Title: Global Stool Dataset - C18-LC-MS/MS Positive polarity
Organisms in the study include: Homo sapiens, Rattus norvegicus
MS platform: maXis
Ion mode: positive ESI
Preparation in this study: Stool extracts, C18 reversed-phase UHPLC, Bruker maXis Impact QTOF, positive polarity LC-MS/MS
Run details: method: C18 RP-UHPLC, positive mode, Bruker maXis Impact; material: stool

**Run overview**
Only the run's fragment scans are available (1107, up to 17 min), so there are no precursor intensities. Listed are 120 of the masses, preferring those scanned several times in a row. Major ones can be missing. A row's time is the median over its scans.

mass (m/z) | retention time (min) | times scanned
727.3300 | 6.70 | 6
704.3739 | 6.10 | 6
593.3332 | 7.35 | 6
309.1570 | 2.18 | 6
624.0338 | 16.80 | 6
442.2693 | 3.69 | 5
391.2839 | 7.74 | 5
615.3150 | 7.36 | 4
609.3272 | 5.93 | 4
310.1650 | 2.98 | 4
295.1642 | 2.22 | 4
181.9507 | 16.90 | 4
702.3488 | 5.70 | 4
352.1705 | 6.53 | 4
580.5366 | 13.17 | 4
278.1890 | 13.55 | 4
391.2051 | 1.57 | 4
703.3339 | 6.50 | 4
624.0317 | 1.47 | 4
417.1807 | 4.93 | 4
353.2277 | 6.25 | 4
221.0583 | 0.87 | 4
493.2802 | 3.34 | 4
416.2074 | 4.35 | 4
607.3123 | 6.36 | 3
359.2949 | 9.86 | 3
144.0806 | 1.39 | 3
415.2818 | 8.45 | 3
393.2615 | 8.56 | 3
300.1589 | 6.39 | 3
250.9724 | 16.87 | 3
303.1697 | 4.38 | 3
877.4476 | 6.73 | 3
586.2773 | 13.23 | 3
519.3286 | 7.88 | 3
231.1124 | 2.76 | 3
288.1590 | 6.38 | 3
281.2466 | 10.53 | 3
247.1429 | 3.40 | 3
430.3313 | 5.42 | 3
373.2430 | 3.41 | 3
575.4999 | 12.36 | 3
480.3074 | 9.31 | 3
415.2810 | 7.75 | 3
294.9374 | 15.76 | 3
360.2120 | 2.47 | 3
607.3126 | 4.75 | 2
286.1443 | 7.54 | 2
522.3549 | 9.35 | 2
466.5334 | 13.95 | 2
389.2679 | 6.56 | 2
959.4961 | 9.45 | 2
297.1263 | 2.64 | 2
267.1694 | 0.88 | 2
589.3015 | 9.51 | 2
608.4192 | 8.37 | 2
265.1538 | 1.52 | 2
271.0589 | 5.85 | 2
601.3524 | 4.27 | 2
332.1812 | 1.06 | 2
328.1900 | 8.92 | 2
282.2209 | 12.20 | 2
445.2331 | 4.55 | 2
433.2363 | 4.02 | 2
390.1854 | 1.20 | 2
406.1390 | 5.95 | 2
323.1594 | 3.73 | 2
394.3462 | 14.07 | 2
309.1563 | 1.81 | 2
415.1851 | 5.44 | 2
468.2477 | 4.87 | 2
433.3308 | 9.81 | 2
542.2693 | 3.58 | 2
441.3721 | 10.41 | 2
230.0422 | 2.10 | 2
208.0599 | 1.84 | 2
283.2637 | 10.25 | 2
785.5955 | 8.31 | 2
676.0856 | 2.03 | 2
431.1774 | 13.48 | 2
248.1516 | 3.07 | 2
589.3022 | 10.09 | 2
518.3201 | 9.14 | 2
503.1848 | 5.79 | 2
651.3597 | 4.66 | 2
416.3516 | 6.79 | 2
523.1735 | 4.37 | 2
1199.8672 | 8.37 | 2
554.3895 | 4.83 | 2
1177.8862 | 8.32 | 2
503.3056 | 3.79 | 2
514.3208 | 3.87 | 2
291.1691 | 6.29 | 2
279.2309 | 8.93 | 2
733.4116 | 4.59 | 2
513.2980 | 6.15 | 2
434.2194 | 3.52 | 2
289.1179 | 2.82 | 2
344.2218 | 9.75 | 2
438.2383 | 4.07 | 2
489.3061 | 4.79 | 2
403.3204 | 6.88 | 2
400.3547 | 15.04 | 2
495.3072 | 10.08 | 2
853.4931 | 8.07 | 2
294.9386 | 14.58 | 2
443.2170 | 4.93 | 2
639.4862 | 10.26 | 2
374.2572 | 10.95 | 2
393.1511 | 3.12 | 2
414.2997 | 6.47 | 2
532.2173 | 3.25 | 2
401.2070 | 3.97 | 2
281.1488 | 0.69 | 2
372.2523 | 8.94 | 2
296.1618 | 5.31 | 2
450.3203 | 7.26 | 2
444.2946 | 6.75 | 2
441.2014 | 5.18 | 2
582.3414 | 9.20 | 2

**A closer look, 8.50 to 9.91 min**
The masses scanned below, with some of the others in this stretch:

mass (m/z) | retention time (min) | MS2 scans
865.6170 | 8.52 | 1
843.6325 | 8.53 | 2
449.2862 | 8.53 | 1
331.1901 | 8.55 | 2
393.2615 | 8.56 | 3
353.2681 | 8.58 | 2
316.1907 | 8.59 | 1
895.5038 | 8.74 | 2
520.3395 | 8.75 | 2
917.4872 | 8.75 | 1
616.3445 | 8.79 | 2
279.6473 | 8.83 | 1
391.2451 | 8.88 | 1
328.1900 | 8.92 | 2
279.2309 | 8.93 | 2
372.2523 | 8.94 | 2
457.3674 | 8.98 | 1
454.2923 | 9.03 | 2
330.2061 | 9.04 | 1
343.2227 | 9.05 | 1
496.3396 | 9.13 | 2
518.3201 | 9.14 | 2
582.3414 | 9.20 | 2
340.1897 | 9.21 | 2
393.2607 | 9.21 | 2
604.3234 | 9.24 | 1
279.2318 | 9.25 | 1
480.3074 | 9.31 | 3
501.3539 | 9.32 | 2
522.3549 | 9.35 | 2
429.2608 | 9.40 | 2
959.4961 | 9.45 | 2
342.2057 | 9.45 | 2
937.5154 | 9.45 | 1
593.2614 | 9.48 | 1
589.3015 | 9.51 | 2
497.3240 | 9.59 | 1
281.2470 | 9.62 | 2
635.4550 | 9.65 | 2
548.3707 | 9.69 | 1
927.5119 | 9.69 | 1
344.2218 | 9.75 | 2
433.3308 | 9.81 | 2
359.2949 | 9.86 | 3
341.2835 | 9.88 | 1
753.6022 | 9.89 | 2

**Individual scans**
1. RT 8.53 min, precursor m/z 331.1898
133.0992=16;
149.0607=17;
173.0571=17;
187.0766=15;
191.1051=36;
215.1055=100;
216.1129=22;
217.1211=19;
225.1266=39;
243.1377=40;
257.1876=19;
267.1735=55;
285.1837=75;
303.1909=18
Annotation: Tentatively Carnosol, CC(C)c1cc2c(c(O)c1O)C13CCCC(C)(C)C1CC2OC3=O or a related isomer (C20H26O4, [M+H]+). Estimated probability 0.55.
Ranked candidates for C20H26O4 [M+H]+:
Carnosol, CC(C)c1cc2c(c(O)c1O)C13CCCC(C)(C)C1CC2OC3=O 0.49
CC(C)c1cc(O)c2c(c1O)C1CC3C(C)(C)CCCC23C(=O)O1 0.06
CC(C)c1cc2c(c(O)c1O)C1C3CCC(C)(C)C1CC2OC3=O 0.05
CC(C)c1cc2c(c(O)c1O)C1(C(=O)O)CCCC3(C)CC31CC2 0.04
not listed 0.36
Peak formulas, by exact mass:
191.1051 = C12H15O2+
215.1055 = C14H15O2+
216.1129 = C14H16O2+•
217.1211 = C14H17O2+
225.1266 = C16H17O+
243.1377 = C16H19O2+ (C4H8O2 lost)
267.1735 = C19H23O+ (CH2O2 + H2O lost)
285.1837 = C19H25O2+ (CH2O2 lost)

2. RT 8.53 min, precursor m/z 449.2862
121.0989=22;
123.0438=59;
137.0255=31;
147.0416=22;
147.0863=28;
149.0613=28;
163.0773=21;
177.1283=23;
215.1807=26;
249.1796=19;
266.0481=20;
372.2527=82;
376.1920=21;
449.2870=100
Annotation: Low-mass fragments fit 123.0438 C7H7O2+. No confident formula. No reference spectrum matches.

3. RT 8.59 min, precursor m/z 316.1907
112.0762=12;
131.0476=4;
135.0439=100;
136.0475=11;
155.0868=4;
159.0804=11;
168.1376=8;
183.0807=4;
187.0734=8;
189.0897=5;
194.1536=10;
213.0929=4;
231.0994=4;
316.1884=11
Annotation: [M+H]+ of C19H25NO3, probably piperettine, O=C(CCCCC=Cc1ccc2c(c1)OCO2)N1CCCCC1. Estimated probability 0.77.
Ranked candidates for C19H25NO3 [M+H]+:
piperettine, O=C(CCCCC=Cc1ccc2c(c1)OCO2)N1CCCCC1 0.77
not listed 0.23
Peak formulas, by exact mass:
112.0762 = C6H10NO+
135.0439 = C8H7O2+
159.0804 = C11H11O+
168.1376 = C10H18NO+
183.0807 = C13H11O+
189.0897 = C12H13O2+
194.1536 = C12H20NO+
316.1884 = C19H26NO3+ precursor

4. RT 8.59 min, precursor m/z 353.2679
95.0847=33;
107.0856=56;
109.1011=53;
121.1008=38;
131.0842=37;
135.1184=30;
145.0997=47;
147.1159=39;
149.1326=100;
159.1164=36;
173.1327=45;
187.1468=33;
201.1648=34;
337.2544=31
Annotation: Ion formula C21H37O4+; adduct and structure open.

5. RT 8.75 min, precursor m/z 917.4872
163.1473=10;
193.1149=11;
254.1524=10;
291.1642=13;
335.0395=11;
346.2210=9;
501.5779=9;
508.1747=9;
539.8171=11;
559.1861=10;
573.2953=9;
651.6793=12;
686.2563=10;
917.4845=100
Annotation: Ion formula C47H74NaO16+; adduct and structure open. This ion alone may not settle the call.

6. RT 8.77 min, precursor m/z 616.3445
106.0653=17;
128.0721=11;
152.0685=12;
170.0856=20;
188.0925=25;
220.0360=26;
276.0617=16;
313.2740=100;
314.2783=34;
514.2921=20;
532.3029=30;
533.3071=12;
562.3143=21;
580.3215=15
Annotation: Ion formula probably C27H55NO12P+. Estimated probability 0.54.
Ranked candidates for C27H54NO12P [M+H]+:
CCCCCCCCCCCCCCCC(=O)OC(CO)COP(=O)(O)OCCNCC1(O)OCC(O)C(O)C1O 0.15
CCCCCCCCCCCCCCCC(=O)OCC(O)COP(=O)(O)OCCNCC1(O)OCC(O)C(O)C1O 0.08
not listed 0.77
Peak formulas, by exact mass:
106.0653 = C7H8N+
220.0360 = C7H11NO5P+
276.0617 = C10H15NO6P+
313.2740 = C19H37O3+
514.2921 = C26H45NO7P+
532.3029 = C26H47NO8P+
562.3143 = C27H49NO9P+ (3 H2O lost)
580.3215 = C27H51NO10P+ (2 H2O lost)

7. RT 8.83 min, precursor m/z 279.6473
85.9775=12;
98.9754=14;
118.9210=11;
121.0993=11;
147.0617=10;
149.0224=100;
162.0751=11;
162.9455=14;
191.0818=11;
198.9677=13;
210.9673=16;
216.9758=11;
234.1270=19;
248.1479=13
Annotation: No confident formula. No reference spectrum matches.

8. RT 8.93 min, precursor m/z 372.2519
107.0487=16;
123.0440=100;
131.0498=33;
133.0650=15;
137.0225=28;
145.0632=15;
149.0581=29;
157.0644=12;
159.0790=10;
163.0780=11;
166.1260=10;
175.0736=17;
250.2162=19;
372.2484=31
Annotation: Ion formula probably C23H34NO3+. A better scan would help confirm this. Estimated probability 0.76.
Peak formulas, by exact mass:
107.0487 = C7H7O+
123.0440 = C7H7O2+
133.0650 = C9H9O+
137.0225 = C7H5O3+
157.0644 = C11H9O+
159.0790 = C11H11O+
250.2162 = C16H28NO+
372.2484 = C23H34NO3+ precursor

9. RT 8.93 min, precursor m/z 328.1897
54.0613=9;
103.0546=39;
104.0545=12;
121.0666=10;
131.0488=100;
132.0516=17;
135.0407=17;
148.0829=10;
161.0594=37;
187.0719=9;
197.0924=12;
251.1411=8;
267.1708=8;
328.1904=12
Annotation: Ion formula probably C20H26NO3+. Estimated probability 0.89.
Peak formulas, by exact mass:
103.0546 = C8H7+
131.0488 = C9H7O+
161.0594 = C10H9O2+
251.1411 = C18H19O+ (C2H7NO2 lost)
328.1904 = C20H26NO3+ precursor

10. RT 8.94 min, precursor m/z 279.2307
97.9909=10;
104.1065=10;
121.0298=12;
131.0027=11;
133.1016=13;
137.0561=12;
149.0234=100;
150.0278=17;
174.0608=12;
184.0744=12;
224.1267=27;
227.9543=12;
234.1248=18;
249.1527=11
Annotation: Ion formula C18H31O2+; adduct and structure open. A better scan would help confirm this. Much of the strong signal is not assigned to this ion.

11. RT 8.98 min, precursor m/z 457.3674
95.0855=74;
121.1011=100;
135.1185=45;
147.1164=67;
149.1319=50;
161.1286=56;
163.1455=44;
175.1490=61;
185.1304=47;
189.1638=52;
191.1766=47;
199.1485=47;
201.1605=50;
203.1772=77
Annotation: Ion formula C30H49O3+; adduct and structure open.

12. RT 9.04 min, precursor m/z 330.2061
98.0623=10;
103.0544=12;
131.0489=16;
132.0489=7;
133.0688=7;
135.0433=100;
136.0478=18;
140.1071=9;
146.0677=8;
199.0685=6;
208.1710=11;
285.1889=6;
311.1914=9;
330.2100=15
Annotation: Ion formula C20H28NO3+; adduct and structure open. Estimated probability 0.99.
Peak formulas, by exact mass:
103.0544 = C8H7+
131.0489 = C9H7O+
135.0433 = C8H7O2+
140.1071 = C8H14NO+

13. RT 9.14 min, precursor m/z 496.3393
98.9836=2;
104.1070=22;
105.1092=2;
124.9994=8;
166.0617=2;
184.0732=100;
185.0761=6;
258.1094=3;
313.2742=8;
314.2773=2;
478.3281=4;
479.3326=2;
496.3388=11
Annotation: Lipid: LPC 16:0 (C24H50NO7P, [M+H]+).
Peak formulas, by exact mass:
104.1070 = C5H14NO+
124.9994 = C2H6O4P+
184.0732 = C5H15NO4P+
496.3388 = C24H51NO7P+ precursor

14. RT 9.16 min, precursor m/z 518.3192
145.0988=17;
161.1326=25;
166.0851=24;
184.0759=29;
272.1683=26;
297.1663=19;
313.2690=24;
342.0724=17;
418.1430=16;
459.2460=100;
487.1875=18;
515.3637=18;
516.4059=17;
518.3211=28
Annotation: Elutes with scan 13, and together they fit one molecule, C24H50NO7P, as [M+H]+ there and [M+Na]+ here. The ion is then C24H50NNaO7P+.

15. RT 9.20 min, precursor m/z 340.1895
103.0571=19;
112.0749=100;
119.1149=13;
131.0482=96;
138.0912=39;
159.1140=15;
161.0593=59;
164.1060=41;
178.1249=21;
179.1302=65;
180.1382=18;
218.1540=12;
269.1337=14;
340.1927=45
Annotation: Ion formula probably C21H26NO3+. Estimated probability 0.77.
Peak formulas, by exact mass:
112.0749 = C6H10NO+
131.0482 = C9H7O+
138.0912 = C8H12NO+
161.0593 = C10H9O2+
164.1060 = C10H14NO+
179.1302 = C11H17NO+•
180.1382 = C11H18NO+
218.1540 = C14H20NO+
340.1927 = C21H26NO3+ precursor

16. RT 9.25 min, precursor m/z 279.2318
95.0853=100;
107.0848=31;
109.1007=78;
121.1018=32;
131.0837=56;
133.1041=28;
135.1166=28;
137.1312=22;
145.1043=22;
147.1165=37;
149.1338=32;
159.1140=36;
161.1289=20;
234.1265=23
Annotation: Ion formula C18H31O2+; adduct and structure open. A better scan would help confirm this.

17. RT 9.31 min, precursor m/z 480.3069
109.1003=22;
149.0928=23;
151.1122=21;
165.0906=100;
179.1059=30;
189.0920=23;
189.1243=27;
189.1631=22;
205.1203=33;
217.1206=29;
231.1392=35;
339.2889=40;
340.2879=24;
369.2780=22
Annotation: Lipid: LPE 18:1 (C23H46NO7P, [M+H]+).
Peak formulas, by exact mass:
109.1003 = C8H13+
151.1122 = C10H15O+
165.0906 = C10H13O2+
179.1059 = C11H15O2+
189.1631 = C14H21+
339.2889 = C21H39O3+

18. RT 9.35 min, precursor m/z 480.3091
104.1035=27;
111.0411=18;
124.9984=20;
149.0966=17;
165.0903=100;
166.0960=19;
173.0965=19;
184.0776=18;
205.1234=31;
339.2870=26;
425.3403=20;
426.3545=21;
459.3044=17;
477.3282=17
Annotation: Ion formula probably C23H47NO7P+. A better scan would help confirm this.

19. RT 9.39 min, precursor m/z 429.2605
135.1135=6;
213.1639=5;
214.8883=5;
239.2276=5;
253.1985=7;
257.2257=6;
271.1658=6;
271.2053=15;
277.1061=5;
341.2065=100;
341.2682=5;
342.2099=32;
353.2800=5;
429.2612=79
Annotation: Ion formula probably C24H38NaO5+. Estimated probability 0.80.
Peak formulas, by exact mass:
213.1639 = C16H21+
257.2257 = C19H29+
271.1658 = C16H24NaO2+
271.2053 = C19H27O+
341.2065 = C20H30NaO3+ (C4H8O2 lost)
341.2682 = C20H37O4+ (C4HNaO lost)
429.2612 = C24H38NaO5+ precursor

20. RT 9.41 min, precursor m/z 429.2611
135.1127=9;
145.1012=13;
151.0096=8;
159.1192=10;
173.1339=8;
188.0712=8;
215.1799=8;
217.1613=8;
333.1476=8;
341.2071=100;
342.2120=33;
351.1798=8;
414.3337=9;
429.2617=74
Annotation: Ion formula probably C24H38NaO5+. Estimated probability 0.76.
Peak formulas, by exact mass:
145.1012 = C11H13+
341.2071 = C20H30NaO3+ (C4H8O2 lost)
429.2617 = C24H38NaO5+ precursor

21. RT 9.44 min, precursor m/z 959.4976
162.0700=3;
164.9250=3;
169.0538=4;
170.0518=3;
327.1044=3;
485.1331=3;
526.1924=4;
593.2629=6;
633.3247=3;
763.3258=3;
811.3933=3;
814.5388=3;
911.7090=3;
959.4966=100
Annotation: Ion formula C49H76NaO17+; adduct and structure open. This ion alone may not settle the call.

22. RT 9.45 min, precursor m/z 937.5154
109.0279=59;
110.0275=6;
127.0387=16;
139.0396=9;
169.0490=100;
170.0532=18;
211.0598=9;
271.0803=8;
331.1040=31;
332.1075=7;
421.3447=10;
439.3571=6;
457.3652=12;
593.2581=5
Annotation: Ion C49H77O17+, likely [M+H]+ of C49H76O17; structure open. Estimated probability 0.85. Likely class: Prenol lipids.
Peak formulas, by exact mass:
109.0279 = C6H5O2+
127.0387 = C6H7O3+
169.0490 = C8H9O4+
211.0598 = C10H11O5+
271.0803 = C12H15O7+
421.3447 = C30H45O+
439.3571 = C30H47O2+
457.3652 = C30H49O3+
593.2581 = C30H41O12+

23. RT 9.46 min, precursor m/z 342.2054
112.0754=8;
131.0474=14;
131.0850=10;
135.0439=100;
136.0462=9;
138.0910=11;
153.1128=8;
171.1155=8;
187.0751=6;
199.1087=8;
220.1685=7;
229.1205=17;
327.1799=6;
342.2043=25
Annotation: Ion formula C21H28NO3+; adduct and structure open. Estimated probability 0.98.
Peak formulas, by exact mass:
112.0754 = C6H10NO+
131.0850 = C10H11+
135.0439 = C8H7O2+
138.0910 = C8H12NO+
171.1155 = C13H15+
187.0751 = C12H11O2+
220.1685 = C14H22NO+
342.2043 = C21H28NO3+ precursor

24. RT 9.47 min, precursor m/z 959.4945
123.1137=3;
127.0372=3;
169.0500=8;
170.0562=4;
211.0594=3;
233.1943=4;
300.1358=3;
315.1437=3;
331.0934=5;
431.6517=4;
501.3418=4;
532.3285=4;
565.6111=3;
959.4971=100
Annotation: Appears at about the same time as scan 22, and the two masses fit one molecule, C49H76O17, as [M+H]+ there and [M+Na]+ here. The ion is then C49H76NaO17+.
Peak formulas, by exact mass:
169.0500 = C8H9O4+
170.0562 = C8H10O4+•
211.0594 = C10H11O5+
300.1358 = C18H20O4+•
315.1437 = C15H23O7+
331.0934 = C19H16NaO4+
501.3418 = C27H49O8+
959.4971 = C49H76NaO17+ precursor

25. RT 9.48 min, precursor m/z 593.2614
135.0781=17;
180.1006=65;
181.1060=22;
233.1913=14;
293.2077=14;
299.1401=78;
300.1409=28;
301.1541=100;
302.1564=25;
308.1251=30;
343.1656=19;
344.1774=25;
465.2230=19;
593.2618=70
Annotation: Ion C34H38N2NaO6+, likely [M+Na]+ of C34H38N2O6; structure open. This ion alone may not settle the call. Estimated probability 0.78.
Peak formulas, by exact mass:
135.0781 = C7H12NaO+
180.1006 = C10H14NO2+
299.1401 = C20H20NaO+
308.1251 = C17H19NNaO3+
344.1774 = C24H24O2+•
465.2230 = C26H34NaO6+
593.2618 = C34H38N2NaO6+ precursor

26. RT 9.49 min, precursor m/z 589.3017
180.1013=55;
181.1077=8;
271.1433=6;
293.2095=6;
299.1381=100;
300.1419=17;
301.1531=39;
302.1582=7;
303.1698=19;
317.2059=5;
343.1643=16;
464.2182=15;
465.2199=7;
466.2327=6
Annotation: Tentatively C=CC1=C(C)C(Cc2[nH]c(Cc3[nH]c(C=C4NC(=O)C(C)=C4CC)c(C)c3CCC(=O)O)c(CCC(=O)O)c2C)NC1=O or a related isomer (C33H40N4O6, [M+H]+). Estimated probability 0.51.
Peak formulas, by exact mass:
180.1013 = C10H14NO2+
181.1077 = C8H13N4O+
271.1433 = C16H19N2O2+
293.2095 = C18H29O3+
299.1381 = C17H19N2O3+
301.1531 = C17H21N2O3+
303.1698 = C17H23N2O3+
317.2059 = C15H29N2O5+
343.1643 = C19H23N2O4+
466.2327 = C26H32N3O5+

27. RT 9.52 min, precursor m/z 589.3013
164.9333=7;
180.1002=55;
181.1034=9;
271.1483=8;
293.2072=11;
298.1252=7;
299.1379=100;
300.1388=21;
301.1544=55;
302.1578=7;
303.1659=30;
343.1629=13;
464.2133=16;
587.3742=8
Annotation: Ion C33H41N4O6+, likely [M+H]+ of C33H40N4O6; structure open. Estimated probability 0.90.
Peak formulas, by exact mass:
180.1002 = C8H12N4O+•
271.1483 = C21H19+
293.2072 = C13H29N2O5+
299.1379 = C17H19N2O3+
301.1544 = C17H21N2O3+
303.1659 = C12H23N4O5+
343.1629 = C19H23N2O4+

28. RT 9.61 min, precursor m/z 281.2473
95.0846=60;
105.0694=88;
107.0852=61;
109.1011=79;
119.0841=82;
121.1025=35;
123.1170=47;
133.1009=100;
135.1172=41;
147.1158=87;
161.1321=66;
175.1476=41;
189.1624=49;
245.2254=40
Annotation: Ion formula C18H33O2+; adduct and structure open. Estimated probability 0.98. Likely class: Fatty Acyls. A better scan would help confirm this.
Peak formulas, by exact mass:
95.0846 = C7H11+
105.0694 = C8H9+
107.0852 = C8H11+
109.1011 = C8H13+
123.1170 = C9H15+
133.1009 = C10H13+
135.1172 = C10H15+
147.1158 = C11H15+
245.2254 = C18H29+ (2 H2O lost)

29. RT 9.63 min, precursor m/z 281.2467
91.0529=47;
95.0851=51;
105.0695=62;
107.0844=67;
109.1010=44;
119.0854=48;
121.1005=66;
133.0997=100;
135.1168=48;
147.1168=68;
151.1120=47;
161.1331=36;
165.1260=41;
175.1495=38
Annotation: Ion formula C18H33O2+; adduct and structure open. Estimated probability 1.00.
Peak formulas, by exact mass:
95.0851 = C7H11+
105.0695 = C8H9+
107.0844 = C8H11+
109.1010 = C8H13+
119.0854 = C9H11+
121.1005 = C9H13+
135.1168 = C10H15+
147.1168 = C11H15+
151.1120 = C10H15O+
165.1260 = C11H17O+

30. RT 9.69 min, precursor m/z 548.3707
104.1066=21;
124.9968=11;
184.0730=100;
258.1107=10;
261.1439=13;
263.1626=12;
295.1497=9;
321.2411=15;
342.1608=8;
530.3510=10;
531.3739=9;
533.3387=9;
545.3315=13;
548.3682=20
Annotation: lysophosphatidylcholine; LPC 20:2; C28H54NO7P; [M+H]+.
Peak formulas, by exact mass:
104.1066 = C5H14NO+
184.0730 = C5H15NO4P+
258.1107 = C15H16NO3+
263.1626 = C16H23O3+
321.2411 = C20H33O3+
548.3682 = C28H55NO7P+ precursor

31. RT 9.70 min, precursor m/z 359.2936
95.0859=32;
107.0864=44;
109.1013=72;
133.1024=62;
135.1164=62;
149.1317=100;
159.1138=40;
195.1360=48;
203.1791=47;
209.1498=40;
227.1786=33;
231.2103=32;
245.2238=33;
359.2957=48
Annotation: Ion formula C24H39O2+; adduct and structure open.

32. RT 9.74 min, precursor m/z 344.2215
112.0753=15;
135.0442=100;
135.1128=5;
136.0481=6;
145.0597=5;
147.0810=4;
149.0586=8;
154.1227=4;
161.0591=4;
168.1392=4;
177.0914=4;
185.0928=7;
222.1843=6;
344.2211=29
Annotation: [M+H]+ of C21H29NO3, probably Piperolein B, O=C(CCCCCCC=Cc1ccc2c(c1)OCO2)N1CCCCC1. Estimated probability 0.74.
Ranked candidates for C21H29NO3 [M+H]+:
Piperolein B, O=C(CCCCCCC=Cc1ccc2c(c1)OCO2)N1CCCCC1 0.74
not listed 0.26
Peak formulas, by exact mass:
112.0753 = C6H10NO+
135.0442 = C8H7O2+
149.0586 = C9H9O2+
161.0591 = C10H9O2+
177.0914 = C11H13O2+
222.1843 = C14H24NO+
344.2211 = C21H30NO3+ precursor

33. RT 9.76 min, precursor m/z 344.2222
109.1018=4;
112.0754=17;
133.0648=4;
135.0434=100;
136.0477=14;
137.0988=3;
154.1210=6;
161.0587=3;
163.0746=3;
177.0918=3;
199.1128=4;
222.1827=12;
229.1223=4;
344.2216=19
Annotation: Ion C21H30NO3+, likely [M+H]+ of C21H29NO3; structure open. A better scan would help confirm this. Estimated probability 0.79.
Peak formulas, by exact mass:
109.1018 = C8H13+
112.0754 = C6H10NO+
135.0434 = C8H7O2+
344.2216 = C21H30NO3+ precursor

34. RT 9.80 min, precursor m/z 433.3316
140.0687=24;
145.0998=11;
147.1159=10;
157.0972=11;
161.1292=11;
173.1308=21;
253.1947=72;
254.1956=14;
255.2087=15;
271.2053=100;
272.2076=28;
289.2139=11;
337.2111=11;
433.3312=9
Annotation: Ion formula C27H45O4+; adduct and structure open. A better scan would help confirm this. Much of the strong signal is not assigned to this ion.

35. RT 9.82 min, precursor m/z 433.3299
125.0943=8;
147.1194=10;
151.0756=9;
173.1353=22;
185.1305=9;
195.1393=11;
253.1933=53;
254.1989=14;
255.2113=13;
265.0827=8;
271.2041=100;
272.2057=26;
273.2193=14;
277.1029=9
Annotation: Ion C27H45O4+, likely [M+H]+ of C27H44O4; structure open.

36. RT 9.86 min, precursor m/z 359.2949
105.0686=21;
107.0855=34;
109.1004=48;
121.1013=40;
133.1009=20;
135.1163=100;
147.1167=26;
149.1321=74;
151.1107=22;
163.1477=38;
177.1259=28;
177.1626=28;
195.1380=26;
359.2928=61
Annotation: [M+H-H2O]+ of C24H40O3; best candidate, uncertain: Lithocholic acid, CC(CCC(=O)O)C1CCC2C3CCC4CC(O)CCC4(C)C3CCC12C. Estimated probability 0.58.
Ranked candidates for C24H40O3 [M+H-H2O]+:
Lithocholic acid, CC(CCC(=O)O)C1CCC2C3CCC4CC(O)CCC4(C)C3CCC12C 0.58
CC(CCC(=O)O)C1CCC2C3CCC4CCCC(O)C4(C)C3CCC12C 0.04
7alpha-Hydroxy-5beta-cholan-24-oic Acid, CC(CCC(=O)O)C1CCC2C3C(O)CC4CCCCC4(C)C3CCC12C 0.03
not listed 0.35
Peak formulas, by exact mass:
105.0686 = C8H9+
107.0855 = C8H11+
109.1004 = C8H13+
121.1013 = C9H13+
133.1009 = C10H13+
135.1163 = C10H15+
147.1167 = C11H15+
149.1321 = C11H17+
151.1107 = C10H15O+
163.1477 = C12H19+
177.1259 = C12H17O+
177.1626 = C13H21+
195.1380 = C12H19O2+
359.2928 = C24H39O2+ precursor

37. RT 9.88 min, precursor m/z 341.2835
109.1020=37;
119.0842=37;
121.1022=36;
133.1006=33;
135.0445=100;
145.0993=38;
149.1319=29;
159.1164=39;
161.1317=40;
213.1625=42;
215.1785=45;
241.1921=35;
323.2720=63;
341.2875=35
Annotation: Ion formula C24H37O+; adduct and structure open. A better scan would help confirm this.

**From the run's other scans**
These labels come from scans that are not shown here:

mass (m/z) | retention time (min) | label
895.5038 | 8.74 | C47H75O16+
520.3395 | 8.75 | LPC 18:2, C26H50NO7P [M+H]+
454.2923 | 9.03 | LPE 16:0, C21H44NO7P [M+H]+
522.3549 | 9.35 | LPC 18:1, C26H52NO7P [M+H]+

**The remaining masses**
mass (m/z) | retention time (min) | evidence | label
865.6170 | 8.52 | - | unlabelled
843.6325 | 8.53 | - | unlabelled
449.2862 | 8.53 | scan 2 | unlabelled
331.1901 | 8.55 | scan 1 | tentatively Carnosol or an isomer, C20H26O4 [M+H]+
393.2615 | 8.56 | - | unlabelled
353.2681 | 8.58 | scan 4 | probably C21H37O4+
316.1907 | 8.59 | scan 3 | likely piperettine, C19H25NO3 [M+H]+
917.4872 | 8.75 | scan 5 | probably C47H74NaO16+
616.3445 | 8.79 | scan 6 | tentatively C27H55NO12P+
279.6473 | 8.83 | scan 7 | unlabelled
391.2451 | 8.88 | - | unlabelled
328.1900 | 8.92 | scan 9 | tentatively C20H26NO3+
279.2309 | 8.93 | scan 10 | probably C18H31O2+ (the spectrum may be mixed)
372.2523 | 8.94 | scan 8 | tentatively C23H34NO3+
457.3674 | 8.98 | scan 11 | probably C30H49O3+
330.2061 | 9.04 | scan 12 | C20H28NO3+
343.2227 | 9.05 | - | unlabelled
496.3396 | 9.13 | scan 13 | LPC 16:0, C24H50NO7P [M+H]+
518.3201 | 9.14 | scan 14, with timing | probably [M+Na]+ of the molecule that gives 496.3396 (LPC 16:0)
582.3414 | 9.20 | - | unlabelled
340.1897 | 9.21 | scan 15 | tentatively C21H26NO3+
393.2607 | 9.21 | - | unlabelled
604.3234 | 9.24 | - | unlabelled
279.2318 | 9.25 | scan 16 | probably C18H31O2+
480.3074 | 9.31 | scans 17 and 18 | LPE 18:1, C23H46NO7P [M+H]+
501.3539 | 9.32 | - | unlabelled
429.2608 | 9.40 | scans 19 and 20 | tentatively C24H38NaO5+
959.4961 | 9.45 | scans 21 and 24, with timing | probably [M+Na]+ of the molecule that gives 937.5154 (C49H76O17)
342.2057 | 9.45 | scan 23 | C21H28NO3+
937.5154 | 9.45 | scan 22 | probably C49H76O17 [M+H]+
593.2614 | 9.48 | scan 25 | probably C34H38N2O6 [M+Na]+
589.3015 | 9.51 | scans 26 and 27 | tentatively C=CC1=C(C)C(Cc2[nH]c(Cc3[nH]c(C=C4NC(=O)C(C)=C4CC)c(C)c3CCC(=O)O)c(CCC(=O)O)c2C)NC1=O or an isomer, C33H40N4O6 [M+H]+
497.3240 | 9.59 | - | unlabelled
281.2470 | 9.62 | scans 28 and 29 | probably C18H33O2+
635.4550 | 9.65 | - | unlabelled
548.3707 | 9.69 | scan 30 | LPC 20:2, C28H54NO7P [M+H]+
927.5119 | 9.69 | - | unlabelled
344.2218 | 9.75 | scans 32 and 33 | likely Piperolein B, C21H29NO3 [M+H]+
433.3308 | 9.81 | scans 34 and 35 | probably C27H44O4 [M+H]+
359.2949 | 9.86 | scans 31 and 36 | tentatively Lithocholic acid, C24H40O3 [M+H-H2O]+
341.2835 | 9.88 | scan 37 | probably C24H37O+
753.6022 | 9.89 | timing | probably [2M+H]+ of the molecule that gives 359.2949 (tentatively Lithocholic acid)

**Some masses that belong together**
- At 9.13 min, 2 masses probably come from one molecule, LPC 16:0 (C24H50NO7P): 496.3396 [M+H]+ and 518.3201 [M+Na]+.
- At 9.45 min, 2 masses probably come from one molecule, C49H76O17: 937.5154 [M+H]+ and 959.4961 [M+Na]+.
- At 9.86 min, 2 masses probably come from one molecule, tentatively Lithocholic acid (C24H40O3): 359.2949 [M+H-H2O]+ and 753.6022 [2M+H]+.